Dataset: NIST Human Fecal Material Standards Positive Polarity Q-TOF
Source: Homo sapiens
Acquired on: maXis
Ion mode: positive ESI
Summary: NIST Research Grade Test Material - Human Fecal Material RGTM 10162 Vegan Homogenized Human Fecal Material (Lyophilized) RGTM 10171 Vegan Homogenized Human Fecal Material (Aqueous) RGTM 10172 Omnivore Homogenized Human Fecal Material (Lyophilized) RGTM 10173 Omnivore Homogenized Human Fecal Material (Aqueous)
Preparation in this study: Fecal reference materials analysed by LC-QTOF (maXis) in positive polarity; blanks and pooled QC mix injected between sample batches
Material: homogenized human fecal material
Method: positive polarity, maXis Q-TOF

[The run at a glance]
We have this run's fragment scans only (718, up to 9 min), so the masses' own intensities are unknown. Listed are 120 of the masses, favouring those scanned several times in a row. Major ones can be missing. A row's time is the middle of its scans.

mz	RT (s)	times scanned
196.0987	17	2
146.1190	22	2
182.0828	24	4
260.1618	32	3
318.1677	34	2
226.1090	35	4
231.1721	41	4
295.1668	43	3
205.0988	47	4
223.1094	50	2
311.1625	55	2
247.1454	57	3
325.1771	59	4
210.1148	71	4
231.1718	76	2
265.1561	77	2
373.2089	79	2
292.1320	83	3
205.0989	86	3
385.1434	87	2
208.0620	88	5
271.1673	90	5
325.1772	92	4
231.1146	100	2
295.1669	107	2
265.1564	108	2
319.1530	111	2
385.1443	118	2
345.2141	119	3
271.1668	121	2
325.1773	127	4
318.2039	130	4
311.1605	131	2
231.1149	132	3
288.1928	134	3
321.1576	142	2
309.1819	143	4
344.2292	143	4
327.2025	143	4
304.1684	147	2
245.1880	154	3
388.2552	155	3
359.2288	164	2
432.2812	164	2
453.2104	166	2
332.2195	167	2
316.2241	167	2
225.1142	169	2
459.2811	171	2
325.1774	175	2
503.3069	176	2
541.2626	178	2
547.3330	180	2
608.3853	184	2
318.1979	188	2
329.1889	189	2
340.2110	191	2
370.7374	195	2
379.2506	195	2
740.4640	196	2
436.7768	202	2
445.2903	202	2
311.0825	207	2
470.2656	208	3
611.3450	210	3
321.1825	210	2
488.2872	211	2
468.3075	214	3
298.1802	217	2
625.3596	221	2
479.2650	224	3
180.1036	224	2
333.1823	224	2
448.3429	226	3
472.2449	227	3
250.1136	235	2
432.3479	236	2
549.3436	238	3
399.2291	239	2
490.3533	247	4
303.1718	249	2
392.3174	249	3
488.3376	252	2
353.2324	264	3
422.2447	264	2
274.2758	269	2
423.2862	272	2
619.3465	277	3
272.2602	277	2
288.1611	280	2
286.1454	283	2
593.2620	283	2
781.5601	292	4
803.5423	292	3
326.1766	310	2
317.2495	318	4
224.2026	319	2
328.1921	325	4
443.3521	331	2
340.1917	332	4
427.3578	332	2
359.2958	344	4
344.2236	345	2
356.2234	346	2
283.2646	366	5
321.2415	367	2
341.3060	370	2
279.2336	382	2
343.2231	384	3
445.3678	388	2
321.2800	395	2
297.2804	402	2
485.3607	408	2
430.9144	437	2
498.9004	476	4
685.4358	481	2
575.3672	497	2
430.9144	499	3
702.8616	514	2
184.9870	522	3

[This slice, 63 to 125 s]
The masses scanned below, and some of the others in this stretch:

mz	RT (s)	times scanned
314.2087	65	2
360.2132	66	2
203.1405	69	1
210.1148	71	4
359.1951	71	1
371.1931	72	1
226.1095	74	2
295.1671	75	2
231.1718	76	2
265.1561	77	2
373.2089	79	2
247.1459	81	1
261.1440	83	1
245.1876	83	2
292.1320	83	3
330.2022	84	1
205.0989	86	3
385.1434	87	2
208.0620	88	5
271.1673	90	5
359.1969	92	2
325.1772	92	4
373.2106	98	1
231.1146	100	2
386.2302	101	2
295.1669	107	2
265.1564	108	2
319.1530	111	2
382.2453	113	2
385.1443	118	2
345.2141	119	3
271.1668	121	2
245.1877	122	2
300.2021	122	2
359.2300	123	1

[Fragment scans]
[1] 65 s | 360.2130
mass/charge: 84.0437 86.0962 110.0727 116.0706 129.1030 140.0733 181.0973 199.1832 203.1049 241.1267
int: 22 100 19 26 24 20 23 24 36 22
Best ion formula, uncertain: C16H30N3O6+. This scan alone may not settle the call. Confidence 0.78.
Candidates for C16H29N3O6 [M+H]+, with the chance of each: Leu-Glu-Val, CC(C)CC(N)C(=O)NC(CCC(=O)O)C(=O)NC(C(=O)O)C(C)C (0.15); Ile-Glu-Val, CCC(C)C(N)C(=O)NC(CCC(=O)O)C(=O)NC(C(=O)O)C(C)C (0.07); Glu-Ile-Val, CCC(C)C(NC(=O)C(N)CCC(=O)O)C(=O)NC(C(=O)O)C(C)C (0.04); Leu-Asp-Ile, CCC(C)C(NC(=O)C(CC(=O)O)NC(=O)C(N)CC(C)C)C(=O)O (0.03); other (0.71)
Peak assignments: 84.0437 = C4H6NO+; 86.0962 = C5H12N+; 110.0727 = C5H8N3+; 116.0706 = C5H10NO2+; 129.1030 = C6H13N2O+; 140.0733 = C7H10NO2+; 181.0973 = C9H13N2O2+; 199.1832 = C11H23N2O+; 203.1049 = C8H15N2O4+

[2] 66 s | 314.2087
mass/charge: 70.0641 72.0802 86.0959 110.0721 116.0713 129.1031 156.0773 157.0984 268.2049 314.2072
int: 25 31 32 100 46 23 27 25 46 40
Best ion formula, uncertain: C15H28N3O4+. Confidence 0.52.
Candidates for C15H27N3O4 [M+H]+, with the chance of each: Val-Val-Pro, CC(C)C(N)C(=O)NC(C(=O)N1CCCC1C(=O)O)C(C)C (0.15); other (0.85)
Peak assignments: 70.0641 = C4H8N+; 72.0802 = C4H10N+; 86.0959 = C5H12N+; 110.0721 = C5H8N3+; 116.0713 = C5H10NO2+; 129.1031 = C6H13N2O+; 156.0773 = C6H10N3O2+; 157.0984 = C7H13N2O2+; 268.2049 = C14H26N3O2+ (loss of CH2O2); 314.2072 = C15H28N3O4+ (precursor)

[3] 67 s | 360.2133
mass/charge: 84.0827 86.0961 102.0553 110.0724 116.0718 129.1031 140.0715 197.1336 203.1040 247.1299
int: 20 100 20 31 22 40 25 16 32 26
Ion C16H30N3O6+, likely [M+H]+ of C16H29N3O6; structure open. Confidence 0.75.
Candidates for C16H29N3O6 [M+H]+, with the chance of each: Leu-Glu-Val, CC(C)CC(N)C(=O)NC(CCC(=O)O)C(=O)NC(C(=O)O)C(C)C (0.21); Ile-Glu-Val, CCC(C)C(N)C(=O)NC(CCC(=O)O)C(=O)NC(C(=O)O)C(C)C (0.09); Glu-Ile-Val, CCC(C)C(NC(=O)C(N)CCC(=O)O)C(=O)NC(C(=O)O)C(C)C (0.05); Leu-Asp-Ile, CCC(C)C(NC(=O)C(CC(=O)O)NC(=O)C(N)CC(C)C)C(=O)O (0.05); CCCC(NC(=O)C(CCC(=O)O)NC(=O)C(N)CC(C)C)C(=O)O (in silico) (0.03); other (0.57)
Peak assignments: 84.0827 = C5H10N+; 86.0961 = C5H12N+; 102.0553 = C4H8NO2+; 110.0724 = C5H8N3+; 116.0718 = C5H10NO2+; 129.1031 = C6H13N2O+; 140.0715 = C7H10NO2+; 197.1336 = C15H17+; 203.1040 = C8H15N2O4+; 247.1299 = C10H19N2O5+

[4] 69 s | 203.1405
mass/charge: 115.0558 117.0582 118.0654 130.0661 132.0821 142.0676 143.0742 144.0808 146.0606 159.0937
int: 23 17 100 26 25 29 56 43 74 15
[M+H]+ of C9H18N2O3; a weak lead is Ala-Leu, CC(C)CC(NC(=O)C(C)N)C(=O)O or something close to it. Some main peaks are unassigned, so the spectrum may be mixed.

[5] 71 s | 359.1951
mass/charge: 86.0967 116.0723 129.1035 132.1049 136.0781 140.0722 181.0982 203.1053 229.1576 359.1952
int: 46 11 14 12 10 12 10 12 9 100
By mass alone: 116.0723 C5H10NO2+, 86.0967 C5H12N+. No confident formula. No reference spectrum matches.

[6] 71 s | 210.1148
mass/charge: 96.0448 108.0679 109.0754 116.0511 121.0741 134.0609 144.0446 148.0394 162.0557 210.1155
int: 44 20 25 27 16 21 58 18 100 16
Best ion formula, uncertain: C11H16NO3+. This scan alone may not settle the call. Confidence 0.85.
Peak assignments: 96.0448 = C5H6NO+; 108.0679 = C3H10NO3+; 116.0511 = C8H6N+; 134.0609 = C8H8NO+ (loss of C3H8O2); 144.0446 = C9H6NO+; 148.0394 = C8H6NO2+; 162.0557 = C9H8NO2+; 210.1155 = C11H16NO3+ (precursor)

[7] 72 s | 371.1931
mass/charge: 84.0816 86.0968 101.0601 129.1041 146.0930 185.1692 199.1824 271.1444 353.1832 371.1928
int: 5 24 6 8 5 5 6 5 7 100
Neutral losses: H2O to 353.1832. By mass alone: 86.0968 C5H12N+, 84.0816 C5H10N+. No confident formula. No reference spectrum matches.

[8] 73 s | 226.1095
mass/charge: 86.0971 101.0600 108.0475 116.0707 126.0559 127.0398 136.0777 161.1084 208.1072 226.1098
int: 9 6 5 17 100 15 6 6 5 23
Ion C11H16NO4+, likely [M+H]+ of C11H15NO4; structure open. Confidence 0.80.
Peak assignments: 86.0971 = C5H12N+; 101.0600 = C5H9O2+; 116.0707 = C5H10NO2+; 126.0559 = C6H8NO2+; 127.0398 = C6H7O3+ (loss of C5H9NO); 136.0777 = C8H10NO+ (loss of C3H6O3); 226.1098 = C11H16NO4+ (precursor)

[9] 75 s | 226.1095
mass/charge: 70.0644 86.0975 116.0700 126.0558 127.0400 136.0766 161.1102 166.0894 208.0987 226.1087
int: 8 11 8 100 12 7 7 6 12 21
Ion C11H16NO4+, likely [M+H]+ of C11H15NO4; structure open. Confidence 0.79.
Peak assignments: 70.0644 = C4H8N+; 86.0975 = C5H12N+; 116.0700 = C5H10NO2+; 126.0558 = C6H8NO2+; 127.0400 = C6H7O3+ (loss of C5H9NO); 136.0766 = C8H10NO+ (loss of C3H6O3); 208.0987 = C11H14NO3+ (loss of H2O); 226.1087 = C11H16NO4+ (precursor)

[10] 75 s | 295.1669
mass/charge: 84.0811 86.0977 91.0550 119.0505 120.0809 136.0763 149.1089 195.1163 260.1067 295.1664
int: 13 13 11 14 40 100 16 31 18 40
Ion C15H23N2O4+, likely [M+H]+ of C15H22N2O4; structure open. Confidence 0.90. Likely class: Carboxylic acids and derivatives.
Candidates for C15H22N2O4 [M+H]+, with the chance of each: H-Tyr-Ile-OH, CCC(C)C(NC(=O)C(N)Cc1ccc(O)cc1)C(=O)O (0.08); H-Leu-Tyr-OH, CC(C)CC(N)C(=O)NC(Cc1ccc(O)cc1)C(=O)O (0.07); 2-(6-aminohexanoylamino)-3-(4-hydroxyphenyl)propanoic acid, NCCCCCC(=O)NC(Cc1ccc(O)cc1)C(=O)O (0.07); H-Tyr-Leu-OH, CC(C)CC(NC(=O)C(N)Cc1ccc(O)cc1)C(=O)O (0.04); Ile-Tyr, CCC(C)C(N)C(=O)NC(Cc1ccc(O)cc1)C(=O)O (0.04); other (0.70)
Peak assignments: 84.0811 = C5H10N+; 86.0977 = C5H12N+; 91.0550 = C7H7+; 119.0505 = C8H7O+; 120.0809 = C8H10N+; 136.0763 = C8H10NO+; 149.1089 = C9H13N2+; 195.1163 = C10H15N2O2+; 295.1664 = C15H23N2O4+ (precursor)

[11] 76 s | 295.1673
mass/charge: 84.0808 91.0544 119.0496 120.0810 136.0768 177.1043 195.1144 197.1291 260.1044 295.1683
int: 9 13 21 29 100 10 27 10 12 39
Ion C15H23N2O4+, likely [M+H]+ of C15H22N2O4; structure open. Confidence 0.96. Likely class: Carboxylic acids and derivatives.
Candidates for C15H22N2O4 [M+H]+, with the chance of each: H-Tyr-Ile-OH, CCC(C)C(NC(=O)C(N)Cc1ccc(O)cc1)C(=O)O (0.10); 2-(6-aminohexanoylamino)-3-(4-hydroxyphenyl)propanoic acid, NCCCCCC(=O)NC(Cc1ccc(O)cc1)C(=O)O (0.05); H-Tyr-Leu-OH, CC(C)CC(NC(=O)C(N)Cc1ccc(O)cc1)C(=O)O (0.03); other (0.82)
Peak assignments: 84.0808 = C5H10N+; 91.0544 = C7H7+; 119.0496 = C8H7O+; 120.0810 = C8H10N+; 136.0768 = C8H10NO+; 177.1043 = C10H13N2O+; 195.1144 = C10H15N2O2+; 197.1291 = C10H17N2O2+ (loss of C5H6O2); 295.1683 = C15H23N2O4+ (precursor)

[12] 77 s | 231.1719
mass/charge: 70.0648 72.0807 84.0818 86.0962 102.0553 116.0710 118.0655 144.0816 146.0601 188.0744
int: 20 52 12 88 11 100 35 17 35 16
Ion C11H23N2O3+, likely [M+H]+ of C11H22N2O3; structure open. Confidence 0.89. Likely class: Carboxylic acids and derivatives.
Peak assignments: 70.0648 = C4H8N+; 72.0807 = C4H10N+; 84.0818 = C5H10N+; 86.0962 = C5H12N+; 102.0553 = C4H8NO2+; 116.0710 = C5H10NO2+; 118.0655 = C8H8N+

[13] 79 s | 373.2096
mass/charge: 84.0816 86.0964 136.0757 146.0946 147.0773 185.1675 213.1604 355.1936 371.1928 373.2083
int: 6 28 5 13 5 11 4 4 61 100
Ion C16H29N4O6+, likely [M+H]+ of C16H28N4O6; structure open.

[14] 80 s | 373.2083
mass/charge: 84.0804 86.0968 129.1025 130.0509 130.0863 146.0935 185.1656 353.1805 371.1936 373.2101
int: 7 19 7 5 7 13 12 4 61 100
Ion C16H29N4O6+, likely [M+H]+ of C16H28N4O6; structure open. Confidence 0.81.
Peak assignments: 84.0804 = C5H10N+; 86.0968 = C5H12N+; 129.1025 = C6H13N2O+; 130.0509 = C5H8NO3+; 130.0863 = C6H12NO2+; 146.0935 = C5H12N3O2+; 185.1656 = C10H21N2O+; 373.2101 = C16H29N4O6+ (precursor)

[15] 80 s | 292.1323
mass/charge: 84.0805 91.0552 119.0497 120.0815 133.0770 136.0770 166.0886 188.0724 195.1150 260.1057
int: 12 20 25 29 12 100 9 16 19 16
Best ion formula, uncertain: C14H18N3O4+. This scan alone may not settle the call. Confidence 0.58.
Candidates for C14H17N3O4 [M+H]+, with the chance of each: NC(CO)C(=O)NC(Cc1c[nH]c2ccccc12)C(=O)O (0.20); other (0.80)
Peak assignments: 84.0805 = C5H10N+; 91.0552 = C7H7+; 119.0497 = C8H7O+; 120.0815 = C8H10N+; 133.0770 = C8H9N2+; 136.0770 = C8H10NO+; 166.0886 = C9H12NO2+; 188.0724 = C11H10NO2+; 195.1150 = C10H15N2O2+ (loss of C4H3NO2); 260.1057 = C13H14N3O3+ (loss of CH4O)

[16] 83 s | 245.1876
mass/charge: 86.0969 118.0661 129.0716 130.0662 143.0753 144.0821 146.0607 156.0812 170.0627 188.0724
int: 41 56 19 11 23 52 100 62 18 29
Best ion formula, uncertain: C12H25N2O3+. This scan alone may not settle the call. Some main peaks are unassigned, so the spectrum may be mixed.

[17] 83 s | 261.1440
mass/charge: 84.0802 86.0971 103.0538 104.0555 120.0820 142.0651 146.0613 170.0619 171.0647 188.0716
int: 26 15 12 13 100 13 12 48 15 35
By mass alone: 86.0971 C5H12N+, 84.0802 C5H10N+. No confident formula. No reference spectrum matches.

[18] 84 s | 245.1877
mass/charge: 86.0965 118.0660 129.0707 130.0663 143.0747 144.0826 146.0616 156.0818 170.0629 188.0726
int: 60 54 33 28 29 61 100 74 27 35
Best ion formula, uncertain: C12H25N2O3+. This scan alone may not settle the call. Some main peaks are unassigned, so the spectrum may be mixed.

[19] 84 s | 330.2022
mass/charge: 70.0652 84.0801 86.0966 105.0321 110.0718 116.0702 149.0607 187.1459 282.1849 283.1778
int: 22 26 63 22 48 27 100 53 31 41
Ion C15H28N3O5+, likely [M+H]+ of C15H27N3O5; structure open. This scan alone may not settle the call. Confidence 0.91.
Peak assignments: 70.0652 = C4H8N+; 84.0801 = C5H10N+; 86.0966 = C5H12N+; 110.0718 = C5H8N3+; 116.0702 = C5H10NO2+; 149.0607 = C9H9O2+; 187.1459 = C9H19N2O2+; 282.1849 = C14H24N3O3+ (loss of CH4O2)

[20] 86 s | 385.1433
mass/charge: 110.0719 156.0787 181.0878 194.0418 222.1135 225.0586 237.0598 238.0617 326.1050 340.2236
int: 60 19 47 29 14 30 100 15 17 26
Best ion formula, uncertain: C17H25N2O6S+. Confidence 0.72.
Peak assignments: 181.0878 = C10H13O3+; 222.1135 = C12H16NO3+; 237.0598 = C12H13O3S+; 326.1050 = C15H20NO5S+ (loss of C2H5NO)

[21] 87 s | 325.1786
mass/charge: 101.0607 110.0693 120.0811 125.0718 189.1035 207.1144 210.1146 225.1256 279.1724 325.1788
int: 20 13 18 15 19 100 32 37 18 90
Neutral losses: CH2O2 to 279.1724. Ranked ion formulas (unconfirmed): C16H25N2O5+, score 0.51. The first would be C16H24N2O5 as [M+H]+. If C16H25N2O5+: peaks explained: 279.1724 C15H23N2O3+, 225.1256 C11H17N2O3+, 210.1146 C11H16NO3+, 207.1144 C11H15N2O2+, 189.1035 C11H13N2O+, 125.0718 C6H9N2O+, 120.0811 C8H10N+, 101.0607 C5H9O2+. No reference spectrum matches.

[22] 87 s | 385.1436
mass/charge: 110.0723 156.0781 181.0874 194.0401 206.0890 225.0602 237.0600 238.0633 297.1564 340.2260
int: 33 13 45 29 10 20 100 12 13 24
Best ion formula, uncertain: C17H25N2O6S+. Confidence 0.72.
Peak assignments: 181.0874 = C10H13O3+; 225.0602 = C11H13O3S+; 237.0600 = C12H13O3S+; 297.1564 = C16H25O3S+ (loss of CN2O3)

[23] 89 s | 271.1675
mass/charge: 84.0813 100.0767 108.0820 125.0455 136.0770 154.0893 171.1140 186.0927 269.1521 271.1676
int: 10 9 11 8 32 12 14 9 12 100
By mass alone: 108.0820 C7H10N+, 84.0813 C5H10N+. No confident formula. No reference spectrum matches.

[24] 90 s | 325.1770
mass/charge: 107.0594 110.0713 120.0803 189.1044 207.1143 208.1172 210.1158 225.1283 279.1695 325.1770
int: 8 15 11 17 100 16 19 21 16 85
Best ion formula, uncertain: C16H25N2O5+. This scan alone may not settle the call. Confidence 0.77.
Peak assignments: 107.0594 = C6H7N2+; 120.0803 = C8H10N+; 189.1044 = C11H13N2O+; 207.1143 = C11H15N2O2+; 210.1158 = C11H16NO3+; 279.1695 = C15H23N2O3+ (loss of CH2O2); 325.1770 = C16H25N2O5+ (precursor)

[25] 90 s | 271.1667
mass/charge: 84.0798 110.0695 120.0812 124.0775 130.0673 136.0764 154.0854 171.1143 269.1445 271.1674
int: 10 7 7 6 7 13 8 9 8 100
Best ion formula, uncertain: C13H23N2O4+. This scan alone may not settle the call. Confidence 0.73.
Peak assignments: 84.0798 = C5H10N+; 120.0812 = C8H10N+; 124.0775 = C7H10NO+; 130.0673 = C9H8N+; 136.0764 = C8H10NO+; 154.0854 = C8H12NO2+; 171.1143 = C8H15N2O2+; 271.1674 = C13H23N2O4+ (precursor)

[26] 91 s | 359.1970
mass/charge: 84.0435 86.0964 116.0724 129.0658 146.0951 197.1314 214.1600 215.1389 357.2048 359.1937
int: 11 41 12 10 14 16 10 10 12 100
By mass alone: 116.0724 C5H10NO2+, 86.0964 C5H12N+. Ranked ion formulas (unconfirmed): C20H27N2O4+, score 0.34. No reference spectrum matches.

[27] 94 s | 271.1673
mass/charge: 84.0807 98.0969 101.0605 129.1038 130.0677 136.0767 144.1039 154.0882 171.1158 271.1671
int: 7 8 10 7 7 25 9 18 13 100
Best ion formula, uncertain: C13H23N2O4+. This scan alone may not settle the call. Confidence 0.65.
Peak assignments: 84.0807 = C5H10N+; 98.0969 = C6H12N+; 101.0605 = C5H9O2+; 129.1038 = C6H13N2O+; 130.0677 = C9H8N+; 136.0767 = C8H10NO+; 144.1039 = C7H14NO2+; 154.0882 = C8H12NO2+; 171.1158 = C8H15N2O2+; 271.1671 = C13H23N2O4+ (precursor)

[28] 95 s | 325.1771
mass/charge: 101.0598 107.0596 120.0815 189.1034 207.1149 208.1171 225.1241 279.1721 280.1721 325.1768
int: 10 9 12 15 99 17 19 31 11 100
Best ion formula, uncertain: C16H25N2O5+. Confidence 0.52.
Peak assignments: 101.0598 = C5H9O2+; 107.0596 = C6H7N2+; 120.0815 = C8H10N+; 189.1034 = C11H13N2O+; 207.1149 = C11H15N2O2+; 225.1241 = C11H17N2O3+; 279.1721 = C15H23N2O3+ (loss of CH2O2); 325.1768 = C16H25N2O5+ (precursor)

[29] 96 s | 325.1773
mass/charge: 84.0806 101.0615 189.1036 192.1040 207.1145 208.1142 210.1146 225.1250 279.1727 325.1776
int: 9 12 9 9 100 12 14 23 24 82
Best ion formula, uncertain: C16H25N2O5+. This scan alone may not settle the call. Confidence 0.77.
Peak assignments: 84.0806 = C5H10N+; 101.0615 = C5H9O2+; 189.1036 = C11H13N2O+; 192.1040 = C11H14NO2+; 207.1145 = C11H15N2O2+; 208.1142 = C15H14N+; 210.1146 = C11H16NO3+; 225.1250 = C11H17N2O3+; 279.1727 = C15H23N2O3+ (loss of CH2O2); 325.1776 = C16H25N2O5+ (precursor)

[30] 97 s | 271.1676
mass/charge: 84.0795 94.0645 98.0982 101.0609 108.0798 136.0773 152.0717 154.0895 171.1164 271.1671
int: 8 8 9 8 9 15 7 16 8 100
Best ion formula, uncertain: C13H23N2O4+. This scan alone may not settle the call. Confidence 0.77.
Peak assignments: 84.0795 = C5H10N+; 94.0645 = C6H8N+; 98.0982 = C6H12N+; 101.0609 = C5H9O2+; 108.0798 = C7H10N+; 136.0773 = C8H10NO+; 152.0717 = C8H10NO2+; 271.1671 = C13H23N2O4+ (precursor)

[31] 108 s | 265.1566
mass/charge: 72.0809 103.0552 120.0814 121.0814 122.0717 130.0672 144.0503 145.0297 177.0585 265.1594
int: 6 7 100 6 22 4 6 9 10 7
Likely Phenylalanylvaline, CC(C)C(NC(=O)C(N)Cc1ccccc1)C(=O)O or a close isomer (C14H20N2O3, [M+H]+). Confidence 0.77. Likely class: Carboxylic acids and derivatives.
Candidates for C14H20N2O3 [M+H]+, with the chance of each: Phenylalanylvaline, CC(C)C(NC(=O)C(N)Cc1ccccc1)C(=O)O (0.47); other (0.53)
Peak assignments: 72.0809 = C4H10N+; 103.0552 = C8H7+; 120.0814 = C8H10N+; 130.0672 = C9H8N+; 145.0297 = C9H5O2+; 265.1594 = C14H21N2O3+ (precursor)

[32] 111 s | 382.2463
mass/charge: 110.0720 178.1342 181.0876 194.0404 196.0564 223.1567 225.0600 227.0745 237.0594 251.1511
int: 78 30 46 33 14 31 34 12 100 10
Composition C18H32N5O4+; not identified further. Confidence 0.98. Likely class: Polypeptides. This scan alone may not settle the call.
Peak assignments: 110.0720 = C5H8N3+; 178.1342 = C10H16N3+; 181.0876 = C10H13O3+; 223.1567 = C11H19N4O+; 251.1511 = C12H19N4O2+

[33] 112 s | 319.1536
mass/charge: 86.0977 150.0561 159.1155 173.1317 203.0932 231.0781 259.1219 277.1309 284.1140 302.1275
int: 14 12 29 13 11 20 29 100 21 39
Best ion formula, uncertain: C14H19N6O3+. This scan alone may not settle the call. Confidence 0.73.
Peak assignments: 86.0977 = C5H12N+; 150.0561 = C8H8NO2+; 159.1155 = C7H15N2O2+; 203.0932 = C10H11N4O+; 231.0781 = C12H11N2O3+ (loss of C2H8N4); 259.1219 = C13H15N4O2+ (loss of CH4N2O); 277.1309 = C13H17N4O3+ (loss of CH2N2); 284.1140 = C14H14N5O2+ (loss of H2O + NH3); 302.1275 = C14H16N5O3+ (loss of NH3)

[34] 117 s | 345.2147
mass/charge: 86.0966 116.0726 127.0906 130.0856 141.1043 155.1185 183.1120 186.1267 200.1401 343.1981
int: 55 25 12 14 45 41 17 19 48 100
Ion C15H29N4O5+, likely [M+H]+ of C15H28N4O5; structure open. Confidence 0.93.
Peak assignments: 86.0966 = C5H12N+; 116.0726 = C5H10NO2+; 141.1043 = C7H13N2O+; 155.1185 = C8H15N2O+; 200.1401 = C9H18N3O2+

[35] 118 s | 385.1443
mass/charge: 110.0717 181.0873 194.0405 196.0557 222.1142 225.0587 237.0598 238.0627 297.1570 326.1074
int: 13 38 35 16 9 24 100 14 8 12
Ion C17H25N2O6S+, likely [M+H]+ of C17H24N2O6S; structure open. Confidence 0.70.
Peak assignments: 181.0873 = C10H13O3+; 222.1142 = C12H16NO3+; 237.0598 = C12H13O3S+; 297.1570 = C16H25O3S+ (loss of CN2O3); 326.1074 = C15H20NO5S+ (loss of C2H5NO)

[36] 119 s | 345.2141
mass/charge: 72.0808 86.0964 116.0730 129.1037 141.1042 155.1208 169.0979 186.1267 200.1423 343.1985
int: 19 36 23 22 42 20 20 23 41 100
Ion C15H29N4O5+, likely [M+H]+ of C15H28N4O5; structure open. Confidence 0.92.
Peak assignments: 72.0808 = C4H10N+; 86.0964 = C5H12N+; 116.0730 = C5H10NO2+; 129.1037 = C6H13N2O+; 141.1042 = C7H13N2O+; 155.1208 = C8H15N2O+; 169.0979 = C8H13N2O2+

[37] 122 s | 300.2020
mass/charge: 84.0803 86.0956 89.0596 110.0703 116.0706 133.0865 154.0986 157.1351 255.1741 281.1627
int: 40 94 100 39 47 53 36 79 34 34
By mass alone: 116.0706 C5H10NO2+, 89.0596 C4H9O2+, 86.0956 C5H12N+, 84.0803 C5H10N+. No confident formula. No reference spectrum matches.

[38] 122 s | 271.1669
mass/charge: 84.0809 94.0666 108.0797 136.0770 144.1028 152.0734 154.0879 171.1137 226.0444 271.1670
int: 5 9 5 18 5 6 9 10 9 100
Ion C13H23N2O4+, likely [M+H]+ of C13H22N2O4; structure open. Confidence 0.75.
Candidates for C13H22N2O4 [M+H]+, with the chance of each: O=C(O)CCCCN=CCC=NCCCCC(=O)O (in silico) (0.10); other (0.90)
Peak assignments: 84.0809 = C5H10N+; 94.0666 = C6H8N+; 108.0797 = C7H10N+; 136.0770 = C8H10NO+; 144.1028 = C7H14NO2+; 152.0734 = C8H10NO2+; 154.0879 = C8H12NO2+; 171.1137 = C8H15N2O2+; 271.1670 = C13H23N2O4+ (precursor)

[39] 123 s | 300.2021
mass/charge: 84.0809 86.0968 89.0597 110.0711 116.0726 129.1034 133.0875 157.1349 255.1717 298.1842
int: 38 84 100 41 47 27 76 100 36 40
By mass alone: 116.0726 C5H10NO2+, 89.0597 C4H9O2+, 86.0968 C5H12N+, 84.0809 C5H10N+. No confident formula. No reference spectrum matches.

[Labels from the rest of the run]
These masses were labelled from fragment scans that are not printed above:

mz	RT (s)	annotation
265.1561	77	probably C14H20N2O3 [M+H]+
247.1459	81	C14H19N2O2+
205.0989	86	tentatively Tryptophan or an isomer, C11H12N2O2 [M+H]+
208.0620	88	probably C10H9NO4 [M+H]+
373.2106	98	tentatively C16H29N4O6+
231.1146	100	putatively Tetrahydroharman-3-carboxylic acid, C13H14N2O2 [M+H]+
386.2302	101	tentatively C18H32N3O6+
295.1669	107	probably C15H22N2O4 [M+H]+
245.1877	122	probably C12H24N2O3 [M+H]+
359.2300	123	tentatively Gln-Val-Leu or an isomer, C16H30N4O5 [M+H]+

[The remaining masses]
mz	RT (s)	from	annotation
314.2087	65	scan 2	tentatively C15H28N3O4+
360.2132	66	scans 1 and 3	probably C16H29N3O6 [M+H]+
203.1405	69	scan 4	tentatively Ala-Leu or an isomer, C9H18N2O3 [M+H]+ (the spectrum may be mixed)
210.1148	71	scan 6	tentatively C11H16NO3+
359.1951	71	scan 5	not assigned
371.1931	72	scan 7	not assigned
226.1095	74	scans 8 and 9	probably C11H15NO4 [M+H]+
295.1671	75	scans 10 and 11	probably C15H22N2O4 [M+H]+
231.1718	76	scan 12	probably C11H22N2O3 [M+H]+
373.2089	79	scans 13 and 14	probably C16H28N4O6 [M+H]+
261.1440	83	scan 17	not assigned
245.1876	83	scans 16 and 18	tentatively C12H25N2O3+ (the spectrum may be mixed)
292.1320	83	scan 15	tentatively C14H18N3O4+
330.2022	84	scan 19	probably C15H27N3O5 [M+H]+
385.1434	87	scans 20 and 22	tentatively C17H25N2O6S+
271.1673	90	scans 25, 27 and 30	tentatively C13H23N2O4+
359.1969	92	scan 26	not assigned
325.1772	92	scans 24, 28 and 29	tentatively C16H25N2O5+
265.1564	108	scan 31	likely Phenylalanylvaline or an isomer, C14H20N2O3 [M+H]+
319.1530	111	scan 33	tentatively C14H19N6O3+
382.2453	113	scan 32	probably C18H32N5O4+
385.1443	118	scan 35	probably C17H24N2O6S [M+H]+
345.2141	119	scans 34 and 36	probably C15H28N4O5 [M+H]+
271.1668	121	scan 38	probably C13H22N2O4 [M+H]+
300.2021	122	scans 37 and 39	not assigned